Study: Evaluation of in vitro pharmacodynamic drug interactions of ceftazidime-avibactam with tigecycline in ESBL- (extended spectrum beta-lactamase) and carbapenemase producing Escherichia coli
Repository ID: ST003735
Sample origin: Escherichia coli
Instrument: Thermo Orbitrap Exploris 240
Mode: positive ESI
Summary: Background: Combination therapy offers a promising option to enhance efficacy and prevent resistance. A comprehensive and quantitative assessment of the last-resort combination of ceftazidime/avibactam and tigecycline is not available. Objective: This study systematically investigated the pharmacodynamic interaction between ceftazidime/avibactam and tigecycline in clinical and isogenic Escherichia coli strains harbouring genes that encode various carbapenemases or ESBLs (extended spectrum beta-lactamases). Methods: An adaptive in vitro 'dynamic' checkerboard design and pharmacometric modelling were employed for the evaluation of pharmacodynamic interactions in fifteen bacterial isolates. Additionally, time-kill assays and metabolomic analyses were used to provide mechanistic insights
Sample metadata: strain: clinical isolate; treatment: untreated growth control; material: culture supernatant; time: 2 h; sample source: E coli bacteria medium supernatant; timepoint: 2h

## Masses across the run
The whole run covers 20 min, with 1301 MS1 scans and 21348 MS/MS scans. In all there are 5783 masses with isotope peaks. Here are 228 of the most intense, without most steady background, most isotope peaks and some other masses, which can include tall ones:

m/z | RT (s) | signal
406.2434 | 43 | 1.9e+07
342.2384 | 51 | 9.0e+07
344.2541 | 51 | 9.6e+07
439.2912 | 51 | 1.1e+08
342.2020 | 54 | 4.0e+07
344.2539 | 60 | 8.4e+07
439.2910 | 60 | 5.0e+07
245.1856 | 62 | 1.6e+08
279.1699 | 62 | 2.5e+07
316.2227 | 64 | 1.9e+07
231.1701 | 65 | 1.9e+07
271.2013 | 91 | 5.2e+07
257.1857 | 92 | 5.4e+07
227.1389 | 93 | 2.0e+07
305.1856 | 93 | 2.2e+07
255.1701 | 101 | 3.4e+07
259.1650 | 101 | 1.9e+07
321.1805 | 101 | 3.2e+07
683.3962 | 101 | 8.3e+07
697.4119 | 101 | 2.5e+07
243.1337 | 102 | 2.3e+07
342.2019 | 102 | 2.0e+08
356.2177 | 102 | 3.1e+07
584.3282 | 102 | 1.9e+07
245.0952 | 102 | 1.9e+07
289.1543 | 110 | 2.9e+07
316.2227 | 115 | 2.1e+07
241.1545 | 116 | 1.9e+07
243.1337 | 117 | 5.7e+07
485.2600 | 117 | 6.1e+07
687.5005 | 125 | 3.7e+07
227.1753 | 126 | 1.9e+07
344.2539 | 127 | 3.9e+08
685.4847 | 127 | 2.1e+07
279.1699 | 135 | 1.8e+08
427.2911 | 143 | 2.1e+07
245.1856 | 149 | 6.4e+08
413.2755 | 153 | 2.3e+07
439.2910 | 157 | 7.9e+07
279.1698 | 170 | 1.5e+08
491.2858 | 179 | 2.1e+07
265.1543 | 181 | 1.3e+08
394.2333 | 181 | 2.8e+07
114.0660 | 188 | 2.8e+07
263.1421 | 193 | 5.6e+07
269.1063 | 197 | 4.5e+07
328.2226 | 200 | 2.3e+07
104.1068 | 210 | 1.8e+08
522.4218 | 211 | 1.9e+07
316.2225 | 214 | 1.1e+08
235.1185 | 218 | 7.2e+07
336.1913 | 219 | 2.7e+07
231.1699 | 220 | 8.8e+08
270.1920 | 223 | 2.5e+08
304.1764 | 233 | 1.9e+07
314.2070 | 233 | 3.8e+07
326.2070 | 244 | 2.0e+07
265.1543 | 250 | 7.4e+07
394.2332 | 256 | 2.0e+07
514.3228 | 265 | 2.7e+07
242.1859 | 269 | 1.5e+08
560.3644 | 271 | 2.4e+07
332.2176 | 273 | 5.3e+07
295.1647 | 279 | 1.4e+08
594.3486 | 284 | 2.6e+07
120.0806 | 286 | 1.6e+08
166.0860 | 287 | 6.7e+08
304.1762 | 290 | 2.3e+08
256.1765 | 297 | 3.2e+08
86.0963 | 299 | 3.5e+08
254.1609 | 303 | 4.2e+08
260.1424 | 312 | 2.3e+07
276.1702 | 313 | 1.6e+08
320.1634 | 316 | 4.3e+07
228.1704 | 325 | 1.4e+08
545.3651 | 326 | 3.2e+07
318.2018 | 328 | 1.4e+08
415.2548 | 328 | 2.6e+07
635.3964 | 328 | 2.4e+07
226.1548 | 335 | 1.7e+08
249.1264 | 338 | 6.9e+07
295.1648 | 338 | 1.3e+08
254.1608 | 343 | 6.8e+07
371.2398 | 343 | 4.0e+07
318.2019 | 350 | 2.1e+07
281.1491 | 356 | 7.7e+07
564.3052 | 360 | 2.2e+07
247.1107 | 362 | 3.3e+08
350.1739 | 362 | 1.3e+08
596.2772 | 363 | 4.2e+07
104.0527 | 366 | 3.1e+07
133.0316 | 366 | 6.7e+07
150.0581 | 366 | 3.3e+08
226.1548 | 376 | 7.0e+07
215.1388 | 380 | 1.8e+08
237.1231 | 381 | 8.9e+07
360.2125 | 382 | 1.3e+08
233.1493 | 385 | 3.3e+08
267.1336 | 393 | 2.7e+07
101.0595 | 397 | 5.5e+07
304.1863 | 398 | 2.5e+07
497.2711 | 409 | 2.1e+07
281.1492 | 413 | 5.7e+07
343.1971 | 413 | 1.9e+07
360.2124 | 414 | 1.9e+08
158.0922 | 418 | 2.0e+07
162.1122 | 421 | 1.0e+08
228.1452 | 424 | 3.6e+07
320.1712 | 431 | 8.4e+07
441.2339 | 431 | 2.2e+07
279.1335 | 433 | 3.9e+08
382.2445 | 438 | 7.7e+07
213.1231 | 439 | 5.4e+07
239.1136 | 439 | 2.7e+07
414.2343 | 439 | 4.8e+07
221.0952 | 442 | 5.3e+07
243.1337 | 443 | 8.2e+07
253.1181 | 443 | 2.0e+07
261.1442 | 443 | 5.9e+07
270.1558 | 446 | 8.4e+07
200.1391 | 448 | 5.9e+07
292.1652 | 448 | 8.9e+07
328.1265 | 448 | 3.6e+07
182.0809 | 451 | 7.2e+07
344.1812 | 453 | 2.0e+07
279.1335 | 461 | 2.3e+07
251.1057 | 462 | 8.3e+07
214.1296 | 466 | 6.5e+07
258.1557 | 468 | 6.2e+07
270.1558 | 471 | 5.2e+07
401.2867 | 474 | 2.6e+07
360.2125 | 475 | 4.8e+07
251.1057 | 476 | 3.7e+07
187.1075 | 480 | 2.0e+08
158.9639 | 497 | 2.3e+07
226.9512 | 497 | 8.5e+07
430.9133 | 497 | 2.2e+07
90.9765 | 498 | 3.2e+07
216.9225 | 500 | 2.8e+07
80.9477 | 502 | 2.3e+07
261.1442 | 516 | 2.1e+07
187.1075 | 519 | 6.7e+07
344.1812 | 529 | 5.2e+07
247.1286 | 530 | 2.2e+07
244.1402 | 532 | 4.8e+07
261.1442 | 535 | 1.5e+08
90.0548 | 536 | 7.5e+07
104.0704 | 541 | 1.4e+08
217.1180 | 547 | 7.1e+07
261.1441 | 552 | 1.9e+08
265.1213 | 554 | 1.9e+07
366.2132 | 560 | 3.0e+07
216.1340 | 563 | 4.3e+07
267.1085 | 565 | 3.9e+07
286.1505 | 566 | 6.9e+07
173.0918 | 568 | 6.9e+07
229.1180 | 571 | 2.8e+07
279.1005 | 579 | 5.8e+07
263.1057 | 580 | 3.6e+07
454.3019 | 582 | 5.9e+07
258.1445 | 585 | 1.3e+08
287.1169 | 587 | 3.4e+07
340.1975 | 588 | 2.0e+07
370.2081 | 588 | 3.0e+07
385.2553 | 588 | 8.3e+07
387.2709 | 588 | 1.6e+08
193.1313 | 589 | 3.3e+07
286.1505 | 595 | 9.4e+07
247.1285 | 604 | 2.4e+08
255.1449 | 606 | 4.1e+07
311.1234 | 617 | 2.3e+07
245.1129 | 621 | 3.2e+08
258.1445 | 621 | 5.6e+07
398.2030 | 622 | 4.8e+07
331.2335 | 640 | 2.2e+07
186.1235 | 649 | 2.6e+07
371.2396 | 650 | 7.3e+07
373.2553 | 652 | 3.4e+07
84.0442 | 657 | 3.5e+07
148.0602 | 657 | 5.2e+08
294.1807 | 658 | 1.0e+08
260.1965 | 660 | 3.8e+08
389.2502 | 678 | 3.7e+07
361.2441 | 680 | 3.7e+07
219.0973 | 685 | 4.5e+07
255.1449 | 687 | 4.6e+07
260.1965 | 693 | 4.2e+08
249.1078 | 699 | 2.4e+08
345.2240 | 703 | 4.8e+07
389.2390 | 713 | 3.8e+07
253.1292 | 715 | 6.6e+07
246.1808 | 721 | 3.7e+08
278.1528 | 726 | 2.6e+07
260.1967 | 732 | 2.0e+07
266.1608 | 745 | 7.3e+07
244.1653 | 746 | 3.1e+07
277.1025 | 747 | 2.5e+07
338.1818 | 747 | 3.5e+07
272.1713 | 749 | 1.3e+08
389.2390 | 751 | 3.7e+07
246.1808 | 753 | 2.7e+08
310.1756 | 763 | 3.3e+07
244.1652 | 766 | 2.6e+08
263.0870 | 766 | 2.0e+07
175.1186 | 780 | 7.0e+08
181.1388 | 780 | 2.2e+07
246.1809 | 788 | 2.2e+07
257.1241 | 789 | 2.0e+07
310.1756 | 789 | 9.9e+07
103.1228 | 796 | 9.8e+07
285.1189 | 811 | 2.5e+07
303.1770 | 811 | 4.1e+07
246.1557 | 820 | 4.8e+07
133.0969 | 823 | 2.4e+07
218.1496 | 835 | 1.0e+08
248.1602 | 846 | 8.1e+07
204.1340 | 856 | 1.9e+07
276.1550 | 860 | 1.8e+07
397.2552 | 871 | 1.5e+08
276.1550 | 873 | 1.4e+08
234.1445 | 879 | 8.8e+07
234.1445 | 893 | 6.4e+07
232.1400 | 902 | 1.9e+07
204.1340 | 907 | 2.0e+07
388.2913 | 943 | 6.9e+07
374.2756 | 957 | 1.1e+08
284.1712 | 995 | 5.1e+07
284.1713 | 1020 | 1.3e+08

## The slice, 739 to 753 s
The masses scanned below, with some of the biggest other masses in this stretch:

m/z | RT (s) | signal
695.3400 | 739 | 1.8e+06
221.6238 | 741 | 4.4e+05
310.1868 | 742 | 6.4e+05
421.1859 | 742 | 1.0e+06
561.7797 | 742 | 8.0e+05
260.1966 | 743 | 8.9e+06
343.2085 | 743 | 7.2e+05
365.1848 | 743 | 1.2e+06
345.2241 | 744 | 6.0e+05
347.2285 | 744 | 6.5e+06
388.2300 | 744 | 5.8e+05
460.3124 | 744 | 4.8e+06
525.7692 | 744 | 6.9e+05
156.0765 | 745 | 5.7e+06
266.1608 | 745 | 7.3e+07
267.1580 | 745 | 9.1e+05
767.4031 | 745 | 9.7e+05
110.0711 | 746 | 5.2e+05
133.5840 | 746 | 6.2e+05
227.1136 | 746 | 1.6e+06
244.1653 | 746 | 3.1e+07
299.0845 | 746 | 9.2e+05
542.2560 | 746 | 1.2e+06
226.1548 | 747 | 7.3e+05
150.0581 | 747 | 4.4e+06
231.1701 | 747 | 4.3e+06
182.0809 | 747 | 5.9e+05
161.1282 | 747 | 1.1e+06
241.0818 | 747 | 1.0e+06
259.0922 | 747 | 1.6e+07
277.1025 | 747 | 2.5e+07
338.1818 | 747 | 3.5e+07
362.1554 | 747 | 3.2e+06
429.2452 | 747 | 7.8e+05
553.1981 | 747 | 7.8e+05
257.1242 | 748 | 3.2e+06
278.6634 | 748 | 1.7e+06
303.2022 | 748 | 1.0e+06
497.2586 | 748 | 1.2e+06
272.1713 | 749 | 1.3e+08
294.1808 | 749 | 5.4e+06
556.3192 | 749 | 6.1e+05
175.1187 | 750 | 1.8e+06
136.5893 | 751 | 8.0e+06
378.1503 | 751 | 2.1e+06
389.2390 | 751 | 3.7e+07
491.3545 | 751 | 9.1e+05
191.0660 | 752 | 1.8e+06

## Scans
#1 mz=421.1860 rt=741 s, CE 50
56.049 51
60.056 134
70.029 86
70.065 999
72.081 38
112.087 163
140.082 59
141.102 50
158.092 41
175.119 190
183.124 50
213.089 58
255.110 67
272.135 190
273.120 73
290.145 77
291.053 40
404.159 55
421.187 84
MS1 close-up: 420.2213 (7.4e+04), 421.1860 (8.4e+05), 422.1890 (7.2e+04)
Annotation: Tentatively Arg-Asp-Met, CSCCC(NC(=O)C(CC(=O)O)NC(=O)C(N)CCCN=C(N)N)C(=O)O or a related isomer (C15H28N6O6S, [M+H]+). Estimated probability 0.59. Likely class: Polypeptides.
Fragment ions:
- 421.187 C15H29N6O6S+ (precursor)
- 404.159 C15H26N5O6S+ loss of NH3
- 290.145 C10H20N5O5+
- 273.120 C10H17N4O5+
- 272.135 C10H18N5O4+
- 213.089 C10H9N6+
- 183.124 C8H15N4O+
- 175.119 C6H15N4O2+
- 158.092 C6H12N3O2+
- 141.102 C7H13N2O+
- 140.082 C6H10N3O+
- 112.087 C5H10N3+
- 70.065 C4H8N+
- 70.029 C3H4NO+
- 56.049 C3H6N+

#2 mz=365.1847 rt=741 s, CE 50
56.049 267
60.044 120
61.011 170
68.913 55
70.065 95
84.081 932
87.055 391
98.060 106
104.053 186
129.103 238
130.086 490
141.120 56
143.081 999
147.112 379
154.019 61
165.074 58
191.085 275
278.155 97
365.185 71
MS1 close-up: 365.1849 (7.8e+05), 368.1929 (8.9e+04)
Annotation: Tentatively Ser-Met-Lys, CSCCC(NC(=O)C(N)CO)C(=O)NC(CCCCN)C(=O)O or a related isomer (C14H28N4O5S, [M+H]+). Estimated probability 0.62. Likely class: Polypeptides.
Fragment ions:
- 365.185 C14H29N4O5S+ (precursor)
- 191.085 C7H15N2O2S+
- 147.112 C6H15N2O2+
- 143.081 C6H11N2O2+
- 130.086 C6H12NO2+
- 129.103 C6H13N2O+
- 104.053 C4H10NS+
- 98.060 C5H8NO+
- 87.055 C3H7N2O+
- 84.081 C5H10N+
- 70.065 C4H8N+
- 61.011 C2H5S+
- 60.044 C2H6NO+
- 56.049 C3H6N+

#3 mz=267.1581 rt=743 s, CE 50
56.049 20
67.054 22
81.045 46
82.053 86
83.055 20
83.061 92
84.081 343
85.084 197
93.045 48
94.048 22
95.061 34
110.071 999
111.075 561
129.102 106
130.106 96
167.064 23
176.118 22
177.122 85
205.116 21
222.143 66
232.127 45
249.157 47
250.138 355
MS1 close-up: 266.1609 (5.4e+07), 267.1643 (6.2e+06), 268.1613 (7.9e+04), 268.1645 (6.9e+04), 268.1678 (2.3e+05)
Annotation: Fragments with one fitting formula: 129.102 C6H13N2O+, 110.071 C5H8N3+, 84.081 C5H10N+, 83.061 C4H7N2+. No confident formula. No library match. The spectrum may be mixed.

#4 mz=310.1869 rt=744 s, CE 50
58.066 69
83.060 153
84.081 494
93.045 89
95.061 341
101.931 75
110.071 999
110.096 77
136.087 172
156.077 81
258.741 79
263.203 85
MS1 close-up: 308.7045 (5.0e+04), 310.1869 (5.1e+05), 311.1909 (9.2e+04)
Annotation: Tentative composition C14H24N5O3+. Estimated probability 0.50.
Fragment ions:
- 156.077 C6H10N3O2+
- 136.087 C7H10N3+
- 110.096 C7H12N+
- 110.071 C5H8N3+
- 95.061 C5H7N2+
- 93.045 C5H5N2+
- 84.081 C5H10N+
- 83.060 C4H7N2+
- 58.066 C3H8N+
Structure candidates for C14H25N5O4 [M+H-H2O]+, most likely first:
- NC(CCCCNCCNC(Cc1cnc[nH]1)C(=O)O)C(=O)O (in silico): 8%
- NCCCCC(NCCNC(Cc1cnc[nH]1)C(=O)O)C(=O)O (in silico): 3%
- none of these: 89%

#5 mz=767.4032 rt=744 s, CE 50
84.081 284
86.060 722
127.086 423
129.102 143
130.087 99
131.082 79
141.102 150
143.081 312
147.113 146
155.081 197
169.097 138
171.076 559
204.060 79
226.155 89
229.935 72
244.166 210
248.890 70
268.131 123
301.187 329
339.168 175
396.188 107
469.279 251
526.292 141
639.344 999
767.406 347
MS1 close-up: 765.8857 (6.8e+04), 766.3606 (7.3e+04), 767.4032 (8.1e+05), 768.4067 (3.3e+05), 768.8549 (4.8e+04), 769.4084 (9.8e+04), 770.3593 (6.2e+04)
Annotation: Tentative composition C33H55N10O11+. Estimated probability 0.57.
Fragment ions:
- 767.406 C33H55N10O11+ (precursor)
- 639.344 C28H47N8O9+
- 339.168 C16H19N8O+
- 301.187 C13H25N4O4+
- 268.131 C13H14N7+
- 244.166 C11H22N3O3+
- 226.155 C11H20N3O2+
- 171.076 C7H11N2O3+
- 169.097 C8H13N2O2+
- 155.081 C7H11N2O2+
- 147.113 C6H15N2O2+
- 143.081 C6H11N2O2+
- 141.102 C7H13N2O+
- 131.082 C5H11N2O2+
- 130.087 C6H12NO2+
- 129.102 C6H13N2O+
- 127.086 C6H11N2O+
- 86.060 C4H8NO+
- 84.081 C5H10N+

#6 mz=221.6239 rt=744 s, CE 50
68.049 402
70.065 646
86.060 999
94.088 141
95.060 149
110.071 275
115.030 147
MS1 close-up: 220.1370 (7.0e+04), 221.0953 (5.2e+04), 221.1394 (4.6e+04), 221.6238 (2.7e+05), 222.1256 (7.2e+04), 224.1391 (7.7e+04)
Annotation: No confident formula. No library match.

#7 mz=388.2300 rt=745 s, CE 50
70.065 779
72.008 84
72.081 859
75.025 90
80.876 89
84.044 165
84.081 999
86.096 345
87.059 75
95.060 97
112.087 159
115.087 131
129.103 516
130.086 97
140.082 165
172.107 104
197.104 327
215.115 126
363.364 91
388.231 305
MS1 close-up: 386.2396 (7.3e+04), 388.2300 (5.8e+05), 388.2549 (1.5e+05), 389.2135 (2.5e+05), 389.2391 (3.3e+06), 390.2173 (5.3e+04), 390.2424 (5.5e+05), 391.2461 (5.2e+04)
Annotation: Fragments with one fitting formula: 140.082 C6H10N3O+, 130.086 C6H12NO2+, 129.103 C6H13N2O+, 115.087 C5H11N2O+, 112.087 C5H10N3+, 95.060 C5H7N2+, 86.096 C5H12N+, 84.081 C5H10N+, 84.044 C4H6NO+, 72.081 C4H10N+, 70.065 C4H8N+. Candidate ion formulas, none certain: C17H35NNaO7+ 0.19; C23H34NO2S+ 0.13; C15H30N7O5+ 0.10. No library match.

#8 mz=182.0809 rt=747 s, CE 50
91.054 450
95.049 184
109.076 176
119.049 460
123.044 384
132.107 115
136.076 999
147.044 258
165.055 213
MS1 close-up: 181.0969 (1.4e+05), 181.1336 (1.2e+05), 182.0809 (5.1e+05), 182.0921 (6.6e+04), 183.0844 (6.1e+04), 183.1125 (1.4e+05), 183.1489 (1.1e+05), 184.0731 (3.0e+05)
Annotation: Level 2: Tyrosine | C9H11NO3 | [M+H]+ | NC(Cc1ccc(O)cc1)C(=O)O. Compound class: Carboxylic acids and derivatives.
Fragment ions:
- 165.055 C9H9O3+ loss of NH3
- 147.044 C9H7O2+ loss of H2O + NH3
- 136.076 C8H10NO+ loss of CH2O2
- 123.044 C7H7O2+ loss of C2H5NO
- 119.049 C8H7O+ loss of CH5NO2
- 95.049 C6H7O+ loss of C3H5NO2
- 91.054 C7H7+ loss of C2H5NO3

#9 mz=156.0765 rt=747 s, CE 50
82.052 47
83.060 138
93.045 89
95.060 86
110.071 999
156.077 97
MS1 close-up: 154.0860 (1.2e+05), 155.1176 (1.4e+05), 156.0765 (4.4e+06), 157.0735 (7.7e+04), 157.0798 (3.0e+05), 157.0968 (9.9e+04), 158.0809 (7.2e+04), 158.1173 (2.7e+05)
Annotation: Level 2: histidine | C6H9N3O2 | [M+H]+ | NC(Cc1cnc[nH]1)C(=O)O. Belongs to Organic acids and derivatives > Carboxylic acids and derivatives.
Fragment ions:
- 156.077 C6H10N3O2+ (precursor)
- 110.071 C5H8N3+ histidine immonium
- 95.060 C5H7N2+ loss of CH3NO2
- 93.045 C5H5N2+ loss of CH5NO2
- 83.060 C4H7N2+ loss of C2H3NO2

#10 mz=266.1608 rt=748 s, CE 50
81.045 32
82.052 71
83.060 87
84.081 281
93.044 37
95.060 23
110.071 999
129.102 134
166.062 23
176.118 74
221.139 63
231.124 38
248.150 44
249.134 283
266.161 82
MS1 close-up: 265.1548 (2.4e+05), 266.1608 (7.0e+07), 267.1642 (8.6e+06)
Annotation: Composition C12H20N5O2+; not identified further. Estimated probability 0.95. Likely class: Carboxylic acids and derivatives.
Fragment ions:
- 266.161 C12H20N5O2+ (precursor)
- 249.134 C12H17N4O2+ loss of NH3
- 248.150 C12H18N5O+ loss of H2O
- 176.118 C10H14N3+ loss of C2H6N2O2
- 129.102 C6H13N2O+
- 110.071 C5H8N3+
- 84.081 C5H10N+
- 83.060 C4H7N2+

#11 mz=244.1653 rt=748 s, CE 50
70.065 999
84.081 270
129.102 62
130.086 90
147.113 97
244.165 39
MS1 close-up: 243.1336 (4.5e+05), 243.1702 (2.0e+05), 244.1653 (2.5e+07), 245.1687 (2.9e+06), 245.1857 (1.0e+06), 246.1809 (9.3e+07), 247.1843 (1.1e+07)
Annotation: Tentatively Lysylproline, NCCCCC(N)C(=O)N1CCCC1C(=O)O or a related isomer (C11H21N3O3, [M+H]+). Estimated probability 0.50. Likely class: Carboxylic acids and derivatives.
Fragment ions:
- 244.165 C11H22N3O3+ (precursor)
- 147.113 C6H15N2O2+ loss of C5H7NO
- 130.086 C6H12NO2+
- 129.102 C6H13N2O+
- 84.081 C5H10N+
- 70.065 C4H8N+
Structure candidates for C11H21N3O3 [M+H]+, most likely first:
- Lysylproline, NCCCCC(N)C(=O)N1CCCC1C(=O)O: 17%
- prolyllysine, NCCCCC(NC(=O)C1CCCN1)C(=O)O: 14%
- none of these: 69%

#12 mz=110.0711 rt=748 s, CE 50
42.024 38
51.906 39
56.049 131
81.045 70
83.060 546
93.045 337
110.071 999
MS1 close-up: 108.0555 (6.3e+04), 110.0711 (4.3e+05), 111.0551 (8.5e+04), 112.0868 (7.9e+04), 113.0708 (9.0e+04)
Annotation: Composition C5H8N3+; not identified further. May be an in-source fragment. Estimated probability 1.00.
Fragment ions:
- 110.071 C5H8N3+ (precursor)
- 93.045 C5H5N2+ loss of NH3
- 83.060 C4H7N2+ loss of HCN
- 81.045 C4H5N2+ loss of CH3N
- 56.049 C3H6N+ loss of C2H2N2

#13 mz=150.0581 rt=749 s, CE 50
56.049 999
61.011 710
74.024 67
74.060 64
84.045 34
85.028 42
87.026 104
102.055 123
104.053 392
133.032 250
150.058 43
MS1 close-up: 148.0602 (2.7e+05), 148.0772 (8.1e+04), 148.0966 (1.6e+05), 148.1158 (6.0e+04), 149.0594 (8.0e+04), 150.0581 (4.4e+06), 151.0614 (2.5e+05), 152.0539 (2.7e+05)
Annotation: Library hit: Methionine; C5H11NO2S; [M+H]+; CSCCC(N)C(=O)O. Class: Carboxylic acids and derivatives.
Fragment ions:
- 150.058 C5H12NO2S+ (precursor)
- 133.032 C5H9O2S+ loss of NH3
- 104.053 C4H10NS+ loss of CH2O2
- 102.055 C4H8NO2+ loss of CH4S
- 87.026 C4H7S+ loss of CH5NO2
- 85.028 C4H5O2+
- 84.045 C4H6NO+
- 74.060 C3H8NO+ loss of C2H4OS
- 74.024 C2H4NO2+ loss of C3H8S
- 61.011 C2H5S+ loss of C3H7NO2
- 56.049 C3H6N+ loss of C2H6O2S

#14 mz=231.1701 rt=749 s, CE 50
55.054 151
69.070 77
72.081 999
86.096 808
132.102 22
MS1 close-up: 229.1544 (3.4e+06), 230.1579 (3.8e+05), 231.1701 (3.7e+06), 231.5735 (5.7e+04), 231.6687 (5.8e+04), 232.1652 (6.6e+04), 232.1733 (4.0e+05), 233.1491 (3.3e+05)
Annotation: [M+H]+, C11H22N2O3, CCC(C)C(NC(=O)C(N)C(C)C)C(=O)O, ValylIsoleucine [level 2] Isomers are not excluded. Class: Organic acids and derivatives / Carboxylic acids and derivatives.
Fragment ions:
- 132.102 C6H14NO2+ loss of C5H9NO
- 86.096 C5H12N+
- 72.081 C4H10N+
- 55.054 C4H7+

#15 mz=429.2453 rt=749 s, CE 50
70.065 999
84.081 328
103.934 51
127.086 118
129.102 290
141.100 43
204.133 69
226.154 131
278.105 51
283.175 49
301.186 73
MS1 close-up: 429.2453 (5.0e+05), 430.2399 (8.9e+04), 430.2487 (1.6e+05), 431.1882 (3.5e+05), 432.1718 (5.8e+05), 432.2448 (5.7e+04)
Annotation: Ion C18H33N6O6+, likely [M+H]+ of C18H32N6O6; structure open. Estimated probability 0.98. Likely class: Polypeptides.
Fragment ions:
- 301.186 C13H25N4O4+
- 226.154 C11H20N3O2+
- 204.133 C8H18N3O3+
- 129.102 C6H13N2O+
- 127.086 C6H11N2O+
- 84.081 C5H10N+
- 70.065 C4H8N+

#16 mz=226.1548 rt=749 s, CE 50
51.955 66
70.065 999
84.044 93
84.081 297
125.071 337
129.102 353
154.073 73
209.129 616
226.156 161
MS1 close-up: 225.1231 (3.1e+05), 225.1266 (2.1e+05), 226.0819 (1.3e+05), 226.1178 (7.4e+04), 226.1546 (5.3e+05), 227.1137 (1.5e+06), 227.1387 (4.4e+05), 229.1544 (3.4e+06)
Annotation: Composition C11H20N3O2+; not identified further. Estimated probability 1.00. Likely class: Carboxylic acids and derivatives.
Fragment ions:
- 226.156 C11H20N3O2+ (precursor)
- 209.129 C11H17N2O2+ loss of NH3
- 129.102 C6H13N2O+ loss of C5H7NO
- 125.071 C6H9N2O+
- 84.081 C5H10N+
- 84.044 C4H6NO+
- 70.065 C4H8N+

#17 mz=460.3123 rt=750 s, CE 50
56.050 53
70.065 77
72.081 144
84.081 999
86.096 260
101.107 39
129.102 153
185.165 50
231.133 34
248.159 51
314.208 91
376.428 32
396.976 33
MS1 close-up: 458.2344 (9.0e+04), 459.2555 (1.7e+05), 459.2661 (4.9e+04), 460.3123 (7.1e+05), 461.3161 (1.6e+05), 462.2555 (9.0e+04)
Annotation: Ion C21H42N5O6+, likely [M+H]+ of C21H41N5O6; structure open. Estimated probability 0.97. Likely class: Polypeptides.
Fragment ions:
- 314.208 C15H28N3O4+
- 185.165 C10H21N2O+
- 129.102 C6H13N2O+
- 86.096 C5H12N+
- 84.081 C5H10N+
- 72.081 C4H10N+
- 70.065 C4H8N+
- 56.050 C3H6N+

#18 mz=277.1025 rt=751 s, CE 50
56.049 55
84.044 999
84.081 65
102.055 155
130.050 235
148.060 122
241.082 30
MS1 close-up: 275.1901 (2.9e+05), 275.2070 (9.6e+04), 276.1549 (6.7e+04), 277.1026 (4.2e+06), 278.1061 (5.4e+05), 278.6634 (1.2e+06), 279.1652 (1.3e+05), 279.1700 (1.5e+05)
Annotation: C10H16N2O7, [M+H]+: .gamma.-Glutamyl-L-glutamic Acid or an isomer (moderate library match). NC(CCC(=O)NC(CCC(=O)O)C(=O)O)C(=O)O. (Carboxylic acids and derivatives).
Fragment ions:
- 241.082 C10H13N2O5+ loss of 2 H2O
- 148.060 C5H10NO4+
- 130.050 C5H8NO3+
- 102.055 C4H8NO2+
- 84.081 C5H10N+
- 84.044 C4H6NO+
- 56.049 C3H6N+

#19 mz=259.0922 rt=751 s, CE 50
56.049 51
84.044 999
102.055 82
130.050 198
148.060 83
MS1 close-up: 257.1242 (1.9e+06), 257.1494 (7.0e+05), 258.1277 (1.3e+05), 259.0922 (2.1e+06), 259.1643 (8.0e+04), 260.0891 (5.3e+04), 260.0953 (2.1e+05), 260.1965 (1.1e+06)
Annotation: Composition C10H15N2O6+; not identified further. Estimated probability 1.00. Likely class: Carboxylic acids and derivatives.
Fragment ions:
- 148.060 C5H10NO4+
- 130.050 C5H8NO3+
- 102.055 C4H8NO2+
- 84.044 C4H6NO+
- 56.049 C3H6N+

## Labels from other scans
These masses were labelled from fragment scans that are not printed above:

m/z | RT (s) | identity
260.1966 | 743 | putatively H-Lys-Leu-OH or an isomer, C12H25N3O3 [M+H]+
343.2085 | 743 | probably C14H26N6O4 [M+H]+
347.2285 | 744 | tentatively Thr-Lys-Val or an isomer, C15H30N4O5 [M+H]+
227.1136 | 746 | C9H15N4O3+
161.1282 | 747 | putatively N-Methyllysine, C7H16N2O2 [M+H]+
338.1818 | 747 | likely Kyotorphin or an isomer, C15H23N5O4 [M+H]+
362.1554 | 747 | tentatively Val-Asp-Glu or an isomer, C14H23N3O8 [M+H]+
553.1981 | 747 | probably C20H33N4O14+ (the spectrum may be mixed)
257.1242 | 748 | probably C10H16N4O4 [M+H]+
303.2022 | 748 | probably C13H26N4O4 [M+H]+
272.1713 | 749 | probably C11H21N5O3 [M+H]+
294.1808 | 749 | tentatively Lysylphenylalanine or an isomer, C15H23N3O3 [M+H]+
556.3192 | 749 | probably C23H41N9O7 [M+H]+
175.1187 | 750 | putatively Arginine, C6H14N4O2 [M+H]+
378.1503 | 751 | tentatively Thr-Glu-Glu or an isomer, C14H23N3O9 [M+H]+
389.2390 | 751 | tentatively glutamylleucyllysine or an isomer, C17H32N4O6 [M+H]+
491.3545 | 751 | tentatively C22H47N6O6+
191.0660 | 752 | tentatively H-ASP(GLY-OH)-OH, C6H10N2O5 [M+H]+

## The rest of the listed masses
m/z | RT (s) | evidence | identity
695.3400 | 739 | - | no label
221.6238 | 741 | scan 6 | no label
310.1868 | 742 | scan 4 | tentatively C14H24N5O3+
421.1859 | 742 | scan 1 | tentatively Arg-Asp-Met or an isomer, C15H28N6O6S [M+H]+
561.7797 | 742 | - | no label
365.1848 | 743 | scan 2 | tentatively Ser-Met-Lys or an isomer, C14H28N4O5S [M+H]+
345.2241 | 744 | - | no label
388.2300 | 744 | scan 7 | no label
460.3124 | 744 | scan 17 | probably C21H41N5O6 [M+H]+
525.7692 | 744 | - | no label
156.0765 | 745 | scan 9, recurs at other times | putatively histidine, C6H9N3O2 [M+H]+ (perhaps background, or a peak's tail)
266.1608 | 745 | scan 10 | C12H20N5O2+
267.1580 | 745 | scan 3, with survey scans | probably an isotope peak of 266.1608
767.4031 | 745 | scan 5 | tentatively C33H55N10O11+
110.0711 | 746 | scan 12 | C5H8N3+
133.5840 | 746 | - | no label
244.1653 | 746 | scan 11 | tentatively Lysylproline or an isomer, C11H21N3O3 [M+H]+
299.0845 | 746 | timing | probably [M+Na]+ of the molecule that gives 277.1025 (tentatively .gamma.-Glutamyl-L-glutamic Acid or an isomer)
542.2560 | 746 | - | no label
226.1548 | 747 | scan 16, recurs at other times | C11H20N3O2+ (perhaps background, or a peak's tail)
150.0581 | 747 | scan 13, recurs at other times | putatively Methionine, C5H11NO2S [M+H]+ (perhaps background, or a peak's tail)
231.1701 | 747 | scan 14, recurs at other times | putatively ValylIsoleucine or an isomer, C11H22N2O3 [M+H]+ (perhaps background, or a peak's tail)
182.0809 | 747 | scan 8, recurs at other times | putatively Tyrosine, C9H11NO3 [M+H]+ (perhaps background, or a peak's tail)
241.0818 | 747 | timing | probably [M+H-2H2O]+ of the molecule that gives 277.1025 (tentatively .gamma.-Glutamyl-L-glutamic Acid or an isomer)
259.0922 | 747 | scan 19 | C10H15N2O6+
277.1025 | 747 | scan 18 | tentatively .gamma.-Glutamyl-L-glutamic Acid or an isomer, C10H16N2O7 [M+H]+
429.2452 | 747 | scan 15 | probably C18H32N6O6 [M+H]+
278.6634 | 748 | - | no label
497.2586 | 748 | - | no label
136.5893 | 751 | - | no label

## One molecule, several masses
- At 747 s, 3 masses probably come from one molecule, tentatively .gamma.-Glutamyl-L-glutamic Acid or an isomer (C10H16N2O7): 277.1025 [M+H]+, 299.0845 [M+Na]+ and 241.0818 [M+H-2H2O]+.